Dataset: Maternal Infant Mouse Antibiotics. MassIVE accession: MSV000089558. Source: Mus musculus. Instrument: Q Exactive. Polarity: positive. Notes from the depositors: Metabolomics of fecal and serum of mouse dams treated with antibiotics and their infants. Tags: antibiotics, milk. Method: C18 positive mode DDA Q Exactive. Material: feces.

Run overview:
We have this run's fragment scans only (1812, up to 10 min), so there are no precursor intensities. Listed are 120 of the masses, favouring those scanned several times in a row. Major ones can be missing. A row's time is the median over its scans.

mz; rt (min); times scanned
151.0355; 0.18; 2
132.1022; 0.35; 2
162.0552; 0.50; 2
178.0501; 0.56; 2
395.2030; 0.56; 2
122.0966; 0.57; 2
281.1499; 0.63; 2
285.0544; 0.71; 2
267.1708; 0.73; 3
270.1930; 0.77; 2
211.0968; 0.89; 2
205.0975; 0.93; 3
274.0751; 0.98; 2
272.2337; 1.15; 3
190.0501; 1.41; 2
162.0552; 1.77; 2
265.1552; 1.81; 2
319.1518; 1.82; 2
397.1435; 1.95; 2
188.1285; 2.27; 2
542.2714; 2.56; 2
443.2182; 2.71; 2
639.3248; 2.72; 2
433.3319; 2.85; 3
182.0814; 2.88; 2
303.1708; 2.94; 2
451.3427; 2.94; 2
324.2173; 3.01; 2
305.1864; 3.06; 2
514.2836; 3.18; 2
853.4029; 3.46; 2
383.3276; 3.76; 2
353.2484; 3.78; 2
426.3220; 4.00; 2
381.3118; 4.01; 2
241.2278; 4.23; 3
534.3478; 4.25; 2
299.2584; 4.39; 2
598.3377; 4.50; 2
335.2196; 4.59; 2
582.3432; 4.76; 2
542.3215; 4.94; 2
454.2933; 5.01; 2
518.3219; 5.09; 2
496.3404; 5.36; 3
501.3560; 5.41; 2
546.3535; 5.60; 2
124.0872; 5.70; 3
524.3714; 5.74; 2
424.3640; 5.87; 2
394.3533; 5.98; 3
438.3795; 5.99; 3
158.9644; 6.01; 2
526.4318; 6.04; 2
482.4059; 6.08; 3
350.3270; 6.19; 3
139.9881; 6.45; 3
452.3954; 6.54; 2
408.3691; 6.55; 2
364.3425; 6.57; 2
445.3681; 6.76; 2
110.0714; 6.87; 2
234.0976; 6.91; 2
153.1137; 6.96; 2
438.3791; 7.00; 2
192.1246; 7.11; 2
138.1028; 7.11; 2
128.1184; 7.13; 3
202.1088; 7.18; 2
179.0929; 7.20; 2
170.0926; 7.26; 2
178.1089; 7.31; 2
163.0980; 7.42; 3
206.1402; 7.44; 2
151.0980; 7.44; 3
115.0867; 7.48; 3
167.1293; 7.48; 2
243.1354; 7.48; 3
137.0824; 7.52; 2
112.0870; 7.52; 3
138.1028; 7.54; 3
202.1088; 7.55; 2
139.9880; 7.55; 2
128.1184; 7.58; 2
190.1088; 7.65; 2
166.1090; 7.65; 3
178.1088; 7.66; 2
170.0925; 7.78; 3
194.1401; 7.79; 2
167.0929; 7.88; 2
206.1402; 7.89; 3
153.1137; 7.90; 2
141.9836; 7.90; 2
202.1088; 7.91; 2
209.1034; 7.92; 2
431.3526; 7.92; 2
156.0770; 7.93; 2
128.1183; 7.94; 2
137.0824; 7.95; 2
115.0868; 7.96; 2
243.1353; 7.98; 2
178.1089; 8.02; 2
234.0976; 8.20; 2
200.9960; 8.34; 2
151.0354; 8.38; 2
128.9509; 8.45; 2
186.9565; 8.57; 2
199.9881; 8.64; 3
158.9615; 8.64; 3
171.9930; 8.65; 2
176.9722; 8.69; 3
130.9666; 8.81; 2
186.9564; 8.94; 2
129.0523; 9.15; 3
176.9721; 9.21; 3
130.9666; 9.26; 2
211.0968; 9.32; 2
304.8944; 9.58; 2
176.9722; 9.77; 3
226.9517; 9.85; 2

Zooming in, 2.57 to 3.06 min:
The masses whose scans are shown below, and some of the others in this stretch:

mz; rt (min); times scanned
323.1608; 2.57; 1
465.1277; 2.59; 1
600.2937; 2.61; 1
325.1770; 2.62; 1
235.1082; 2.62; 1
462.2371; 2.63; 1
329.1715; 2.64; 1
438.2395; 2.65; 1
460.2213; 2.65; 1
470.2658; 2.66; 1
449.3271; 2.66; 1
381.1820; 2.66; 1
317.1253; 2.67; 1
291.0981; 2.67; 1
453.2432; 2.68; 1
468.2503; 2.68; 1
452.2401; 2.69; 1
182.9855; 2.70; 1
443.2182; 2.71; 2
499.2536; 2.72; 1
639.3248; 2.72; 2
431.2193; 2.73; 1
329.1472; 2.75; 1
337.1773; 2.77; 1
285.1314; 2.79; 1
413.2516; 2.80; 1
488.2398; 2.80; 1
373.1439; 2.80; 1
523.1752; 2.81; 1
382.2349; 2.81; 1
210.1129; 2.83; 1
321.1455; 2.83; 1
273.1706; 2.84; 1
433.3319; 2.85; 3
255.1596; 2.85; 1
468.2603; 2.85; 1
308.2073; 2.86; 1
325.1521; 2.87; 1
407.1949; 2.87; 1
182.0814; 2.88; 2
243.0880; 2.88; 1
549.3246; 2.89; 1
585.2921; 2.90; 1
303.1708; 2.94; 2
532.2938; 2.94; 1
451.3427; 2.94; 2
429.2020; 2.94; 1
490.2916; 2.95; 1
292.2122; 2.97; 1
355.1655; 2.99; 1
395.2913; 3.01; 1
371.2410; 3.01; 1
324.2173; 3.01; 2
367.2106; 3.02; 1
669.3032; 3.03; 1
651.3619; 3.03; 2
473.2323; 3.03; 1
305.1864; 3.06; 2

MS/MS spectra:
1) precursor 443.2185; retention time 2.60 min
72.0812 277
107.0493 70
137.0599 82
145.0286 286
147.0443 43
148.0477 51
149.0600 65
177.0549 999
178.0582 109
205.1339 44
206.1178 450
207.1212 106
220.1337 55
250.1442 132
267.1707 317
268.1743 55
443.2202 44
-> The ion is C24H31N2O6+. Likely class: Cinnamic acids and derivatives.
Peak assignments: m/z 72.0812 C4H10N+; m/z 107.0493 C7H7O+; m/z 137.0599 C8H9O2+; m/z 145.0286 C9H5O2+; m/z 147.0443 C9H7O2+; m/z 149.0600 C9H9O2+; m/z 177.0549 C10H9O3+; m/z 205.1339 C12H17N2O+; m/z 206.1178 C12H16NO2+; m/z 220.1337 C13H18NO2+; m/z 250.1442 C14H20NO3+; m/z 267.1707 C14H23N2O3+; m/z 443.2202 C24H31N2O6+ precursor

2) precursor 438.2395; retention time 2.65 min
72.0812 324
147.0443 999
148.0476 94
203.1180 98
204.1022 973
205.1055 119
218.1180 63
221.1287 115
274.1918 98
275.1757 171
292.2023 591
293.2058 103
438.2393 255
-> Neutral formula C25H31N3O4 ([M+H]+); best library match Dicoumaroyl Spermidine, SMILES O=C(C=Cc1ccc(O)cc1)NCCCCNCCCNC(=O)C=Cc1ccc(O)cc1.
Peak assignments: m/z 72.0812 C4H10N+; m/z 147.0443 C9H7O2+ coumaroyl acylium; m/z 203.1180 C12H15N2O+; m/z 204.1022 C12H14NO2+ (piece *CCCNC(=O)C=Cc1ccc(O)cc1); m/z 221.1287 C12H17N2O2+ (piece *NCCCNC(=O)C=Cc1ccc(O)cc1); m/z 274.1918 C16H24N3O+; m/z 275.1757 C16H23N2O2+; m/z 292.2023 C16H26N3O2+; m/z 438.2393 C25H32N3O4+ precursor

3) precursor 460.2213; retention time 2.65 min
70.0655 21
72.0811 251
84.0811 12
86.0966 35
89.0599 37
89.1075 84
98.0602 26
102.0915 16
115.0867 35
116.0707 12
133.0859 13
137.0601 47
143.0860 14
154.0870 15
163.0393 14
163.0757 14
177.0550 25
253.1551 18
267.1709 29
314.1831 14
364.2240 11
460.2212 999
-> Elutes with scan 2, and the two masses fit one molecule, C25H31N3O4, as [M+H]+ there and [M+Na]+ here. So this ion is probably C25H31N3NaO4+.
Peak assignments: m/z 70.0655 C4H8N+; m/z 72.0811 C4H10N+; m/z 84.0811 C5H10N+; m/z 86.0966 C5H12N+; m/z 89.1075 C4H13N2+; m/z 98.0602 C5H8NO+; m/z 102.0915 C5H12NO+; m/z 115.0867 C5H11N2O+; m/z 116.0707 C5H10NO2+; m/z 137.0601 C8H9O2+; m/z 143.0860 C11H11+; m/z 154.0870 C8H12NO2+; m/z 163.0393 C9H7O3+; m/z 163.0757 C10H11O2+; m/z 177.0550 C10H9O3+; m/z 253.1551 C13H21N2O3+; m/z 267.1709 C14H23N2O3+; m/z 460.2212 C25H31N3NaO4+ precursor

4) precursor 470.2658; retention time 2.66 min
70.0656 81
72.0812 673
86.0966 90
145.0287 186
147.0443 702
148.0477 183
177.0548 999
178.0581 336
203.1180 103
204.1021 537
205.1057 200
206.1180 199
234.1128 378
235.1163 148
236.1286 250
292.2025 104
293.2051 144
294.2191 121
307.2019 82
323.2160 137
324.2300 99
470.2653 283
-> Ion C26H36N3O5+, likely [M+H]+ of C26H35N3O5; structure open. A better scan would help confirm this.
Peak assignments: m/z 70.0656 C4H8N+; m/z 72.0812 C4H10N+; m/z 86.0966 C5H12N+; m/z 145.0287 C9H5O2+; m/z 147.0443 C9H7O2+; m/z 177.0548 C10H9O3+; m/z 203.1180 C12H15N2O+; m/z 204.1021 C12H14NO2+; m/z 206.1180 C12H16NO2+; m/z 234.1128 C13H16NO3+; m/z 236.1286 C13H18NO3+; m/z 292.2025 C16H26N3O2+; m/z 294.2191 C18H30O3+•; m/z 307.2019 C17H27N2O3+; m/z 470.2653 C26H36N3O5+ precursor

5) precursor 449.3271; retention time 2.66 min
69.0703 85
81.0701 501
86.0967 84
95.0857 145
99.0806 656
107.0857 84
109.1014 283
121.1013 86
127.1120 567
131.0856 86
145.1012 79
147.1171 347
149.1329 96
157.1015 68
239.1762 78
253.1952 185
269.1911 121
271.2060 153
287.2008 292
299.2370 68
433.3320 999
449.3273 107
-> Ion formula probably C27H45O5+. Likely class: Steroids and steroid derivatives.
Peak assignments: m/z 69.0703 C5H9+; m/z 81.0701 C6H9+; m/z 95.0857 C7H11+; m/z 99.0806 C6H11O+; m/z 107.0857 C8H11+; m/z 109.1014 C8H13+; m/z 121.1013 C9H13+; m/z 127.1120 C8H15O+; m/z 131.0856 C10H11+; m/z 145.1012 C11H13+; m/z 147.1171 C11H15+; m/z 149.1329 C11H17+; m/z 157.1015 C12H13+; m/z 271.2060 C19H27O+; m/z 287.2008 C19H27O2+; m/z 299.2370 C21H31O+; m/z 449.3273 C27H45O5+ precursor

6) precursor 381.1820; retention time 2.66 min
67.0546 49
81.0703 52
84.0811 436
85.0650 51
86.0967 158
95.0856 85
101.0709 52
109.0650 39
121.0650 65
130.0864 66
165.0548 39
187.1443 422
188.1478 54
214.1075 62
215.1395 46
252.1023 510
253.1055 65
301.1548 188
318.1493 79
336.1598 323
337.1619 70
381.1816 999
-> Losses from the precursor: CH3NO to 336.1598. Fragments with one fitting formula: 130.0864 C6H12NO2+, 121.0650 C8H9O+, 109.0650 C7H9O+, 101.0709 C4H9N2O+, 95.0856 C7H11+, 86.0967 C5H12N+, 85.0650 C5H9O+, 84.0811 C5H10N+, 81.0703 C6H9+, 67.0546 C5H7+. Possible markers: 86.0967 (leucine or isoleucine immonium), 84.0811 (lysine or pipecolate immonium). Tentative formulas, best first: C22H25N2O4+ 0.27. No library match.

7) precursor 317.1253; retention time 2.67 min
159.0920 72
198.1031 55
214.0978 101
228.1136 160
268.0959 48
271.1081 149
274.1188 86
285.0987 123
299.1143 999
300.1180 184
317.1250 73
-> Ion C15H17N4O4+, likely [M+H]+ of C15H16N4O4; structure open. Likely class: Pteridines and derivatives.
Peak assignments: m/z 159.0920 C10H11N2+; m/z 198.1031 C12H12N3+; m/z 214.0978 C12H12N3O+; m/z 228.1136 C13H14N3O+ loss of C2H3NO3; m/z 274.1188 C14H16N3O3+ loss of HNCO; m/z 285.0987 C14H13N4O3+ loss of CH4O; m/z 299.1143 C15H15N4O3+ loss of H2O; m/z 317.1250 C15H17N4O4+ precursor

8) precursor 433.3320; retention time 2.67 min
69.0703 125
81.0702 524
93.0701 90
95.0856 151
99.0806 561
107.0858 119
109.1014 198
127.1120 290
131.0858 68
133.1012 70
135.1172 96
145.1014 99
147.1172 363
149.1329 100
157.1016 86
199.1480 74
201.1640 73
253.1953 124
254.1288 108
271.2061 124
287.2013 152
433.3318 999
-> The ion is C27H45O4+.
Peak assignments: m/z 69.0703 C5H9+; m/z 81.0702 C6H9+; m/z 93.0701 C7H9+; m/z 95.0856 C7H11+; m/z 99.0806 C6H11O+; m/z 107.0858 C8H11+; m/z 109.1014 C8H13+; m/z 127.1120 C8H15O+; m/z 131.0858 C10H11+; m/z 133.1012 C10H13+; m/z 135.1172 C10H15+; m/z 145.1014 C11H13+; m/z 147.1172 C11H15+; m/z 149.1329 C11H17+; m/z 157.1016 C12H13+; m/z 199.1480 C15H19+; m/z 201.1640 C15H21+; m/z 271.2061 C19H27O+; m/z 287.2013 C19H27O2+; m/z 433.3318 C27H45O4+ precursor

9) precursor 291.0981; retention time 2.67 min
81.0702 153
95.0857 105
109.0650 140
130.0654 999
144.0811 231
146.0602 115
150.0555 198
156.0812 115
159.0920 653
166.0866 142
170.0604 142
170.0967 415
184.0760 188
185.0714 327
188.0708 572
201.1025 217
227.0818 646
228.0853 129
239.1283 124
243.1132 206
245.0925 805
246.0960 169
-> [M+H]+ of C14H14N2O5; best candidate, uncertain: Malonyltryptophan, O=C(O)CC(=O)NC(Cc1c[nH]c2ccccc12)C(=O)O. Likely class: Carboxylic acids and derivatives.
Ranked candidates for C14H14N2O5 [M+H]+: Malonyltryptophan, O=C(O)CC(=O)NC(Cc1c[nH]c2ccccc12)C(=O)O: 64%; none of these: 36%
Peak assignments: m/z 81.0702 C6H9+; m/z 95.0857 C7H11+; m/z 109.0650 C7H9O+; m/z 130.0654 C9H8N+; m/z 144.0811 C10H10N+; m/z 146.0602 C9H8NO+; m/z 150.0555 C8H8NO2+; m/z 156.0812 C11H10N+; m/z 159.0920 C10H11N2+; m/z 166.0866 C9H12NO2+; m/z 170.0604 C11H8NO+; m/z 170.0967 C12H12N+; m/z 184.0760 C12H10NO+; m/z 185.0714 C11H9N2O+; m/z 188.0708 C11H10NO2+; m/z 201.1025 C12H13N2O+ loss of C2H2O4; m/z 227.0818 C13H11N2O2+ loss of CH2O2 + H2O; m/z 245.0925 C13H13N2O3+ loss of CH2O2

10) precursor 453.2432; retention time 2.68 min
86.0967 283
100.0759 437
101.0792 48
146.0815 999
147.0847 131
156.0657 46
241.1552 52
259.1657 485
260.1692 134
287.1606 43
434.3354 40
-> Ion C22H34N3O7+, likely [M+H]+ of C22H33N3O7; structure open. Likely class: Carboxylic acids and derivatives. What was isolated is the M+1 isotope of that ion.

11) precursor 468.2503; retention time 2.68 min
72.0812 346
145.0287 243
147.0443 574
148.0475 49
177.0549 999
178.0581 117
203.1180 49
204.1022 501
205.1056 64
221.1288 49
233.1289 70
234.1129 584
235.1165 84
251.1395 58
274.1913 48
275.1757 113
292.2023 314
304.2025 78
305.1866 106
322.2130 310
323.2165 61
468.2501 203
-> [M+H]+ of C26H33N3O5; a weak lead is COc1cc(C=CC(=O)NCCCCN(CCCN)C(=O)C=Cc2ccc(O)cc2)ccc1O or something close to it.
Ranked candidates for C26H33N3O5 [M+H]+: COc1cc(C=CC(=O)NCCCCN(CCCN)C(=O)C=Cc2ccc(O)cc2)ccc1O: 12%; COc1cc(C=CC(=O)NCCCCNCCCNC(=O)C=Cc2ccc(O)cc2)ccc1O: 11%; COc1cc(C=CC(=O)N(CCCCN)CCCNC(=O)C=Cc2ccc(O)cc2)ccc1O: 10%; COc1cc(C=CC(=O)NCCCNCCCCNC(=O)C=Cc2ccc(O)cc2)ccc1O: 5%; none of these: 62%
Peak assignments: m/z 72.0812 C4H10N+; m/z 145.0287 C9H5O2+; m/z 147.0443 C9H7O2+; m/z 177.0549 C10H9O3+; m/z 203.1180 C12H15N2O+; m/z 204.1022 C12H14NO2+; m/z 221.1288 C12H17N2O2+; m/z 233.1289 C13H17N2O2+; m/z 234.1129 C13H16NO3+; m/z 251.1395 C13H19N2O3+; m/z 274.1913 C16H24N3O+; m/z 275.1757 C16H23N2O2+; m/z 292.2023 C16H26N3O2+; m/z 304.2025 C17H26N3O2+; m/z 305.1866 C17H25N2O3+; m/z 322.2130 C17H28N3O3+; m/z 468.2501 C26H34N3O5+ precursor

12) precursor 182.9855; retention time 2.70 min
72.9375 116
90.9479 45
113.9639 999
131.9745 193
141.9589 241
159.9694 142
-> Reads as inorganic or metal-containing ion.

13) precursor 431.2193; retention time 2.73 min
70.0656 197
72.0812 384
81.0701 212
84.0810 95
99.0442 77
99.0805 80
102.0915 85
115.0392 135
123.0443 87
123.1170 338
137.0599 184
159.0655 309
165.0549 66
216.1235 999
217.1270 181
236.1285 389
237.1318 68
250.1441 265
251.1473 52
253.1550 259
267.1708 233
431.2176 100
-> Ion C23H31N2O6+, likely [M+H]+ of C23H30N2O6; structure open. Likely class: Phenols.
Ranked candidates for C23H30N2O6 [M+H]+: COc1cc(CCC(=O)NCCCCNC(=O)CCc2ccc(O)c(O)c2)ccc1O (in silico): 18%; none of these: 82%
Peak assignments: m/z 70.0656 C4H8N+; m/z 72.0812 C4H10N+; m/z 81.0701 C6H9+; m/z 84.0810 C5H10N+; m/z 99.0442 C5H7O2+; m/z 99.0805 C6H11O+; m/z 102.0915 C5H12NO+; m/z 115.0392 C5H7O3+; m/z 123.0443 C7H7O2+; m/z 123.1170 C9H15+; m/z 137.0599 C8H9O2+; m/z 159.0655 C7H11O4+; m/z 165.0549 C9H9O3+; m/z 216.1235 C10H18NO4+; m/z 236.1285 C13H18NO3+; m/z 250.1441 C14H20NO3+; m/z 253.1550 C13H21N2O3+; m/z 267.1708 C14H23N2O3+; m/z 431.2176 C23H31N2O6+ precursor

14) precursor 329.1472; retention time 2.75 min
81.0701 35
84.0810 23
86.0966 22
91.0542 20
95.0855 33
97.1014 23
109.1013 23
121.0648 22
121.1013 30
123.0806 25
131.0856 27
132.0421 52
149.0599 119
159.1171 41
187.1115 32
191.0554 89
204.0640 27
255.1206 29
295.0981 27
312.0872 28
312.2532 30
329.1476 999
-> Ion formula probably C16H22N2NaO4+. This ion alone may not settle the call.
Peak assignments: m/z 81.0701 C6H9+; m/z 84.0810 C5H10N+; m/z 86.0966 C5H12N+; m/z 91.0542 C7H7+; m/z 95.0855 C7H11+; m/z 97.1014 C7H13+; m/z 109.1013 C8H13+; m/z 121.0648 C8H9O+; m/z 121.1013 C9H13+; m/z 123.0806 C8H11O+; m/z 131.0856 C10H11+; m/z 132.0421 C6H7NNaO+; m/z 149.0599 C9H9O2+; m/z 159.1171 C12H15+; m/z 187.1115 C13H15O+; m/z 191.0554 C8H10NNaO3+•; m/z 204.0640 C9H11NNaO3+; m/z 329.1476 C16H22N2NaO4+ precursor

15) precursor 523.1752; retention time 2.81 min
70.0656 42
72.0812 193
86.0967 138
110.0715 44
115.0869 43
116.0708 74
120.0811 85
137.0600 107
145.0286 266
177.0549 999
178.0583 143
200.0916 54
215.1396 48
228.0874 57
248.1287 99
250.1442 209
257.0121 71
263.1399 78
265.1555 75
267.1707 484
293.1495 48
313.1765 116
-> Ion C24H31N2O9S+, likely [M+H]+ of C24H30N2O9S; structure open.
Ranked candidates for C24H30N2O9S [M+H]+: COc1cc(CCC(=O)NCCCCNC(=O)C=Cc2ccc(OS(=O)(=O)O)c(OC)c2)ccc1O (in silico): 18%; none of these: 82%
Peak assignments: m/z 70.0656 C4H8N+; m/z 72.0812 C4H10N+; m/z 86.0967 C5H12N+; m/z 115.0869 C5H11N2O+; m/z 116.0708 C5H10NO2+; m/z 120.0811 C8H10N+; m/z 137.0600 C8H9O2+; m/z 145.0286 C9H5O2+; m/z 177.0549 C10H9O3+; m/z 200.0916 C9H14NO4+; m/z 215.1396 C10H19N2O3+; m/z 228.0874 C10H14NO5+; m/z 248.1287 C14H18NO3+; m/z 250.1442 C14H20NO3+; m/z 257.0121 C10H9O6S+; m/z 263.1399 C14H19N2O3+; m/z 265.1555 C14H21N2O3+; m/z 267.1707 C14H23N2O3+; m/z 293.1495 C15H21N2O4+; m/z 313.1765 C15H25N2O5+

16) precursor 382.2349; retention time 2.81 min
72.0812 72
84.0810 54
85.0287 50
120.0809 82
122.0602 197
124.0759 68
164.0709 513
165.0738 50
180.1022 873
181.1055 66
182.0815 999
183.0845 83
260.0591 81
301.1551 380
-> Fragments with one fitting formula: 124.0759 C7H10NO+, 122.0602 C7H8NO+, 120.0809 C8H10N+, 84.0810 C5H10N+, 72.0812 C4H10N+. Tentative formulas, best first: C19H32N3O5+ 0.09. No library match.

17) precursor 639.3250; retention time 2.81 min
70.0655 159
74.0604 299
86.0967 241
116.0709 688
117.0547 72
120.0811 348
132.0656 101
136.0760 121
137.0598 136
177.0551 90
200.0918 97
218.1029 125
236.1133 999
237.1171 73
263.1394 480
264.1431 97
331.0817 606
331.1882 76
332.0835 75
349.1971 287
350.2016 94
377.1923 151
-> Ion C30H47N4O11+, likely [M+H]+ of C30H46N4O11; structure open. Likely class: Carboxylic acids and derivatives.
Ranked candidates for C30H46N4O11 [M+H]+: CCC(C)C(NC(=O)C(NCC(=O)C(O)C(O)C(O)CO)C(C)O)C(=O)NC(Cc1ccccc1)C(=O)N1CCCC1C(=O)O (in silico): 9%; CC(C)CC(NC(=O)C(NCC(=O)C(O)C(O)C(O)CO)C(C)O)C(=O)NC(Cc1ccccc1)C(=O)N1CCCC1C(=O)O (in silico): 7%; none of these: 84%
Peak assignments: m/z 70.0655 C4H8N+; m/z 74.0604 C3H8NO+; m/z 86.0967 C5H12N+; m/z 116.0709 C5H10NO2+; m/z 117.0547 C5H9O3+; m/z 120.0811 C8H10N+; m/z 132.0656 C5H10NO3+; m/z 136.0760 C8H10NO+; m/z 137.0598 C8H9O2+; m/z 177.0551 C10H9O3+; m/z 200.0918 C9H14NO4+; m/z 218.1029 C9H16NO5+; m/z 236.1133 C9H18NO6+; m/z 263.1394 C14H19N2O3+; m/z 331.0817 C17H15O7+; m/z 349.1971 C15H29N2O7+; m/z 377.1923 C16H29N2O8+

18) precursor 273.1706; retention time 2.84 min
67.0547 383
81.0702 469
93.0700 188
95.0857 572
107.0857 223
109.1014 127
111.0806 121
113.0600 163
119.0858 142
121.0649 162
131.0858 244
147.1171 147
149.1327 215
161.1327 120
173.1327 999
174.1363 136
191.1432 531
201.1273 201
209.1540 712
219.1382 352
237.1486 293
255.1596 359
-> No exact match. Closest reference: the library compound, O=C(O)CCCCCCCCCCC(=O)CCCCC(=O)O ([M+H]+ 315.2166), shifted by -42.0470 (-C3H6). Likely C14H24O5, observed as [M+H]+. The link is tentative.
Peak assignments: m/z 67.0547 C5H7+; m/z 81.0702 C6H9+; m/z 93.0700 C7H9+; m/z 95.0857 C7H11+; m/z 107.0857 C8H11+; m/z 109.1014 C8H13+; m/z 111.0806 C7H11O+; m/z 113.0600 C6H9O2+; m/z 119.0858 C9H11+; m/z 121.0649 C8H9O+; m/z 131.0858 C10H11+; m/z 147.1171 C11H15+; m/z 149.1327 C11H17+; m/z 173.1327 C13H17+; m/z 191.1432 C13H19O+; m/z 201.1273 C14H17O+; m/z 209.1540 C13H21O2+ loss of CH2O2 + H2O; m/z 219.1382 C14H19O2+ loss of 3 H2O; m/z 237.1486 C14H21O3+ loss of 2 H2O; m/z 255.1596 C14H23O4+ loss of H2O

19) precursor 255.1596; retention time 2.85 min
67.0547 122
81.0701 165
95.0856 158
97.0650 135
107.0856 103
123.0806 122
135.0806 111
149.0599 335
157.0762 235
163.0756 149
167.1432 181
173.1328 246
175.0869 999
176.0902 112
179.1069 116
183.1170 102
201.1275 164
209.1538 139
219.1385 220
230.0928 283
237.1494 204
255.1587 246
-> Elutes with scan 18, and together they fit one molecule, C14H24O5, as [M+H]+ there and [M+H-H2O]+ here. The ion is then C14H23O4+.
Ranked candidates for C14H22O4 [M+H]+: C=C1C(=O)OC(CCCCCCCC)C1C(=O)O: 36%; merulin A, CC1(C)CCC(=O)C2(C)OOC3CC12CCC3O: 9%; none of these: 55%
Peak assignments: m/z 67.0547 C5H7+; m/z 81.0701 C6H9+; m/z 95.0856 C7H11+; m/z 97.0650 C6H9O+; m/z 107.0856 C8H11+; m/z 123.0806 C8H11O+; m/z 135.0806 C9H11O+; m/z 167.1432 C11H19O+ loss of C3H4O3; m/z 173.1328 C13H17+; m/z 179.1069 C11H15O2+ loss of C3H8O2; m/z 183.1170 C14H15+; m/z 201.1275 C14H17O+ loss of 3 H2O; m/z 209.1538 C13H21O2+ loss of CH2O2; m/z 219.1385 C14H19O2+ loss of 2 H2O; m/z 237.1494 C14H21O3+ loss of H2O; m/z 255.1587 C14H23O4+ precursor

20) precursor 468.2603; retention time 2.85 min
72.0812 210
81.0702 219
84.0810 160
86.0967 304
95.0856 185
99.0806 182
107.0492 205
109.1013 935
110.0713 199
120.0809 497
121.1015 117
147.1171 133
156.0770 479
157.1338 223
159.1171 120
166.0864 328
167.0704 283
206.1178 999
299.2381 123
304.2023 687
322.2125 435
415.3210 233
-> Fragments with one fitting formula: 159.1171 C12H15+, 157.1338 C8H17N2O+, 156.0770 C6H10N3O2+, 147.1171 C11H15+, 121.1015 C9H13+, 120.0809 C8H10N+, 110.0713 C5H8N3+, 109.1013 C8H13+, 107.0492 C7H7O+, 99.0806 C6H11O+, 95.0856 C7H11+, 86.0967 C5H12N+, 84.0810 C5H10N+, 81.0702 C6H9+, 72.0812 C4H10N+. Possible markers: 120.0809 (phenylalanine immonium), 110.0713 (histidine immonium), 86.0967 (leucine or isoleucine immonium). Formula: undetermined. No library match.

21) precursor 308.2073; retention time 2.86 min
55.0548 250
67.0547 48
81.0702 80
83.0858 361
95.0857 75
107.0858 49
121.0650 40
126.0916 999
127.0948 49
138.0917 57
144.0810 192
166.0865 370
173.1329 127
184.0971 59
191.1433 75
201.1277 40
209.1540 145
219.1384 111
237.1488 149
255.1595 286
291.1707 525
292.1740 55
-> Ion formula probably C14H30NO6+. This ion alone may not settle the call.
Peak assignments: m/z 55.0548 C4H7+; m/z 67.0547 C5H7+; m/z 81.0702 C6H9+; m/z 83.0858 C6H11+; m/z 95.0857 C7H11+; m/z 107.0858 C8H11+; m/z 121.0650 C8H9O+; m/z 166.0865 C9H12NO2+; m/z 173.1329 C13H17+; m/z 191.1433 C13H19O+; m/z 209.1540 C13H21O2+; m/z 219.1384 C14H19O2+; m/z 237.1488 C14H21O3+; m/z 255.1595 C14H23O4+ loss of 2 H2O + NH3

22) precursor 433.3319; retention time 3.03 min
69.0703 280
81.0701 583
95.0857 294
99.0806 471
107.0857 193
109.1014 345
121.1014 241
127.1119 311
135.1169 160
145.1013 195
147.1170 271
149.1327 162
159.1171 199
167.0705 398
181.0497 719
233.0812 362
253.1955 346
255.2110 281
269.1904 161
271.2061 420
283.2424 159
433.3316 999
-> Level 4: C27H45O4+.
Peak assignments: m/z 69.0703 C5H9+; m/z 81.0701 C6H9+; m/z 95.0857 C7H11+; m/z 99.0806 C6H11O+; m/z 107.0857 C8H11+; m/z 109.1014 C8H13+; m/z 121.1014 C9H13+; m/z 127.1119 C8H15O+; m/z 135.1169 C10H15+; m/z 145.1013 C11H13+; m/z 147.1170 C11H15+; m/z 149.1327 C11H17+; m/z 159.1171 C12H15+; m/z 167.0705 C9H11O3+; m/z 181.0497 C9H9O4+; m/z 255.2110 C19H27+; m/z 271.2061 C19H27O+; m/z 283.2424 C21H31+; m/z 433.3316 C27H45O4+ precursor

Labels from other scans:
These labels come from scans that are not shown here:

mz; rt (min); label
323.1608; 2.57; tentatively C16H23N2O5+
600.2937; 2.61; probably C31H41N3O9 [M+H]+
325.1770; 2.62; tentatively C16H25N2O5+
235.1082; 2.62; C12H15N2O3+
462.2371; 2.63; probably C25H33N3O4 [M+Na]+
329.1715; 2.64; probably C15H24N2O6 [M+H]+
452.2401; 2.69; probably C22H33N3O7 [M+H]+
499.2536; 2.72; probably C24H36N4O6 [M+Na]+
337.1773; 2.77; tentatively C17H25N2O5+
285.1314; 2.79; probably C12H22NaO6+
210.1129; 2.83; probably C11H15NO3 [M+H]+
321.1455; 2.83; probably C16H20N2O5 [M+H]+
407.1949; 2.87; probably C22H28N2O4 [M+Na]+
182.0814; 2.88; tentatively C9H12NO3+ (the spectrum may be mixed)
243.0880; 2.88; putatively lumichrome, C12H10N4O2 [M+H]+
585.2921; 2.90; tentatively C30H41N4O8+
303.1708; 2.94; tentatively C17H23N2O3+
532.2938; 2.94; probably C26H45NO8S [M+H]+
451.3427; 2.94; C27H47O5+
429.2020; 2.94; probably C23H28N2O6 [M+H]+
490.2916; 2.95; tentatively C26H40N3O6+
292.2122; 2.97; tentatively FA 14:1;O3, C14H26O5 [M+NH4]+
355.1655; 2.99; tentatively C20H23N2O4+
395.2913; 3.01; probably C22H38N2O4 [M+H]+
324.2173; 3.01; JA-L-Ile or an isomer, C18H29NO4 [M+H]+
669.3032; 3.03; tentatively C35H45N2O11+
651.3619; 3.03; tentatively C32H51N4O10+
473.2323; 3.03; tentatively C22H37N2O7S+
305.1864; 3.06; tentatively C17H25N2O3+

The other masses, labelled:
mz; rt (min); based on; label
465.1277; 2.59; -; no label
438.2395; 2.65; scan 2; putatively Dicoumaroyl Spermidine, C25H31N3O4 [M+H]+
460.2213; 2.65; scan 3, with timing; probably [M+Na]+ of the molecule that gives 438.2395 (putatively Dicoumaroyl Spermidine)
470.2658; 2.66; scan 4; probably C26H35N3O5 [M+H]+
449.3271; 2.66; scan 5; tentatively C27H45O5+
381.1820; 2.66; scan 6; no label
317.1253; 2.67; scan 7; probably C15H16N4O4 [M+H]+
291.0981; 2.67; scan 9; tentatively Malonyltryptophan, C14H14N2O5 [M+H]+
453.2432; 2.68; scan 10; perhaps an isotope peak of C22H34N3O7+
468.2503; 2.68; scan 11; tentatively COc1cc(C=CC(=O)NCCCCN(CCCN)C(=O)C=Cc2ccc(O)cc2)ccc1O or an isomer, C26H33N3O5 [M+H]+
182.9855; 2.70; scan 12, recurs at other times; probably an inorganic or metal-containing ion (perhaps background, or a peak's tail)
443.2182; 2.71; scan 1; C24H31N2O6+
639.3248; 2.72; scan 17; probably C30H46N4O11 [M+H]+
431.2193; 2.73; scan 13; probably C23H30N2O6 [M+H]+
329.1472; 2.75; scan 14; tentatively C16H22N2NaO4+
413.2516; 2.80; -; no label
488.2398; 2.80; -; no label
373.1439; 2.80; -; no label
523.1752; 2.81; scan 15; probably C24H30N2O9S [M+H]+
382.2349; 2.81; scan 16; no label
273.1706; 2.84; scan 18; probably C14H24O5 [M+H]+
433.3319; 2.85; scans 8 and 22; C27H45O4+
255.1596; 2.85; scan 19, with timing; probably [M+H-H2O]+ of the molecule that gives 273.1706 (C14H24O5)
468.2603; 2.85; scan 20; no label
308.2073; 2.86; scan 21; tentatively C14H30NO6+
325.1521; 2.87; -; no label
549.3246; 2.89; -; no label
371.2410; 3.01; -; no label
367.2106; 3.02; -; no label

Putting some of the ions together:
- At 2.65 min, 2 masses probably come from one molecule, putatively Dicoumaroyl Spermidine (C25H31N3O4): 438.2395 [M+H]+ and 460.2213 [M+Na]+.
- At 2.84 min, 2 masses probably come from one molecule, C14H24O5: 273.1706 [M+H]+ and 255.1596 [M+H-H2O]+.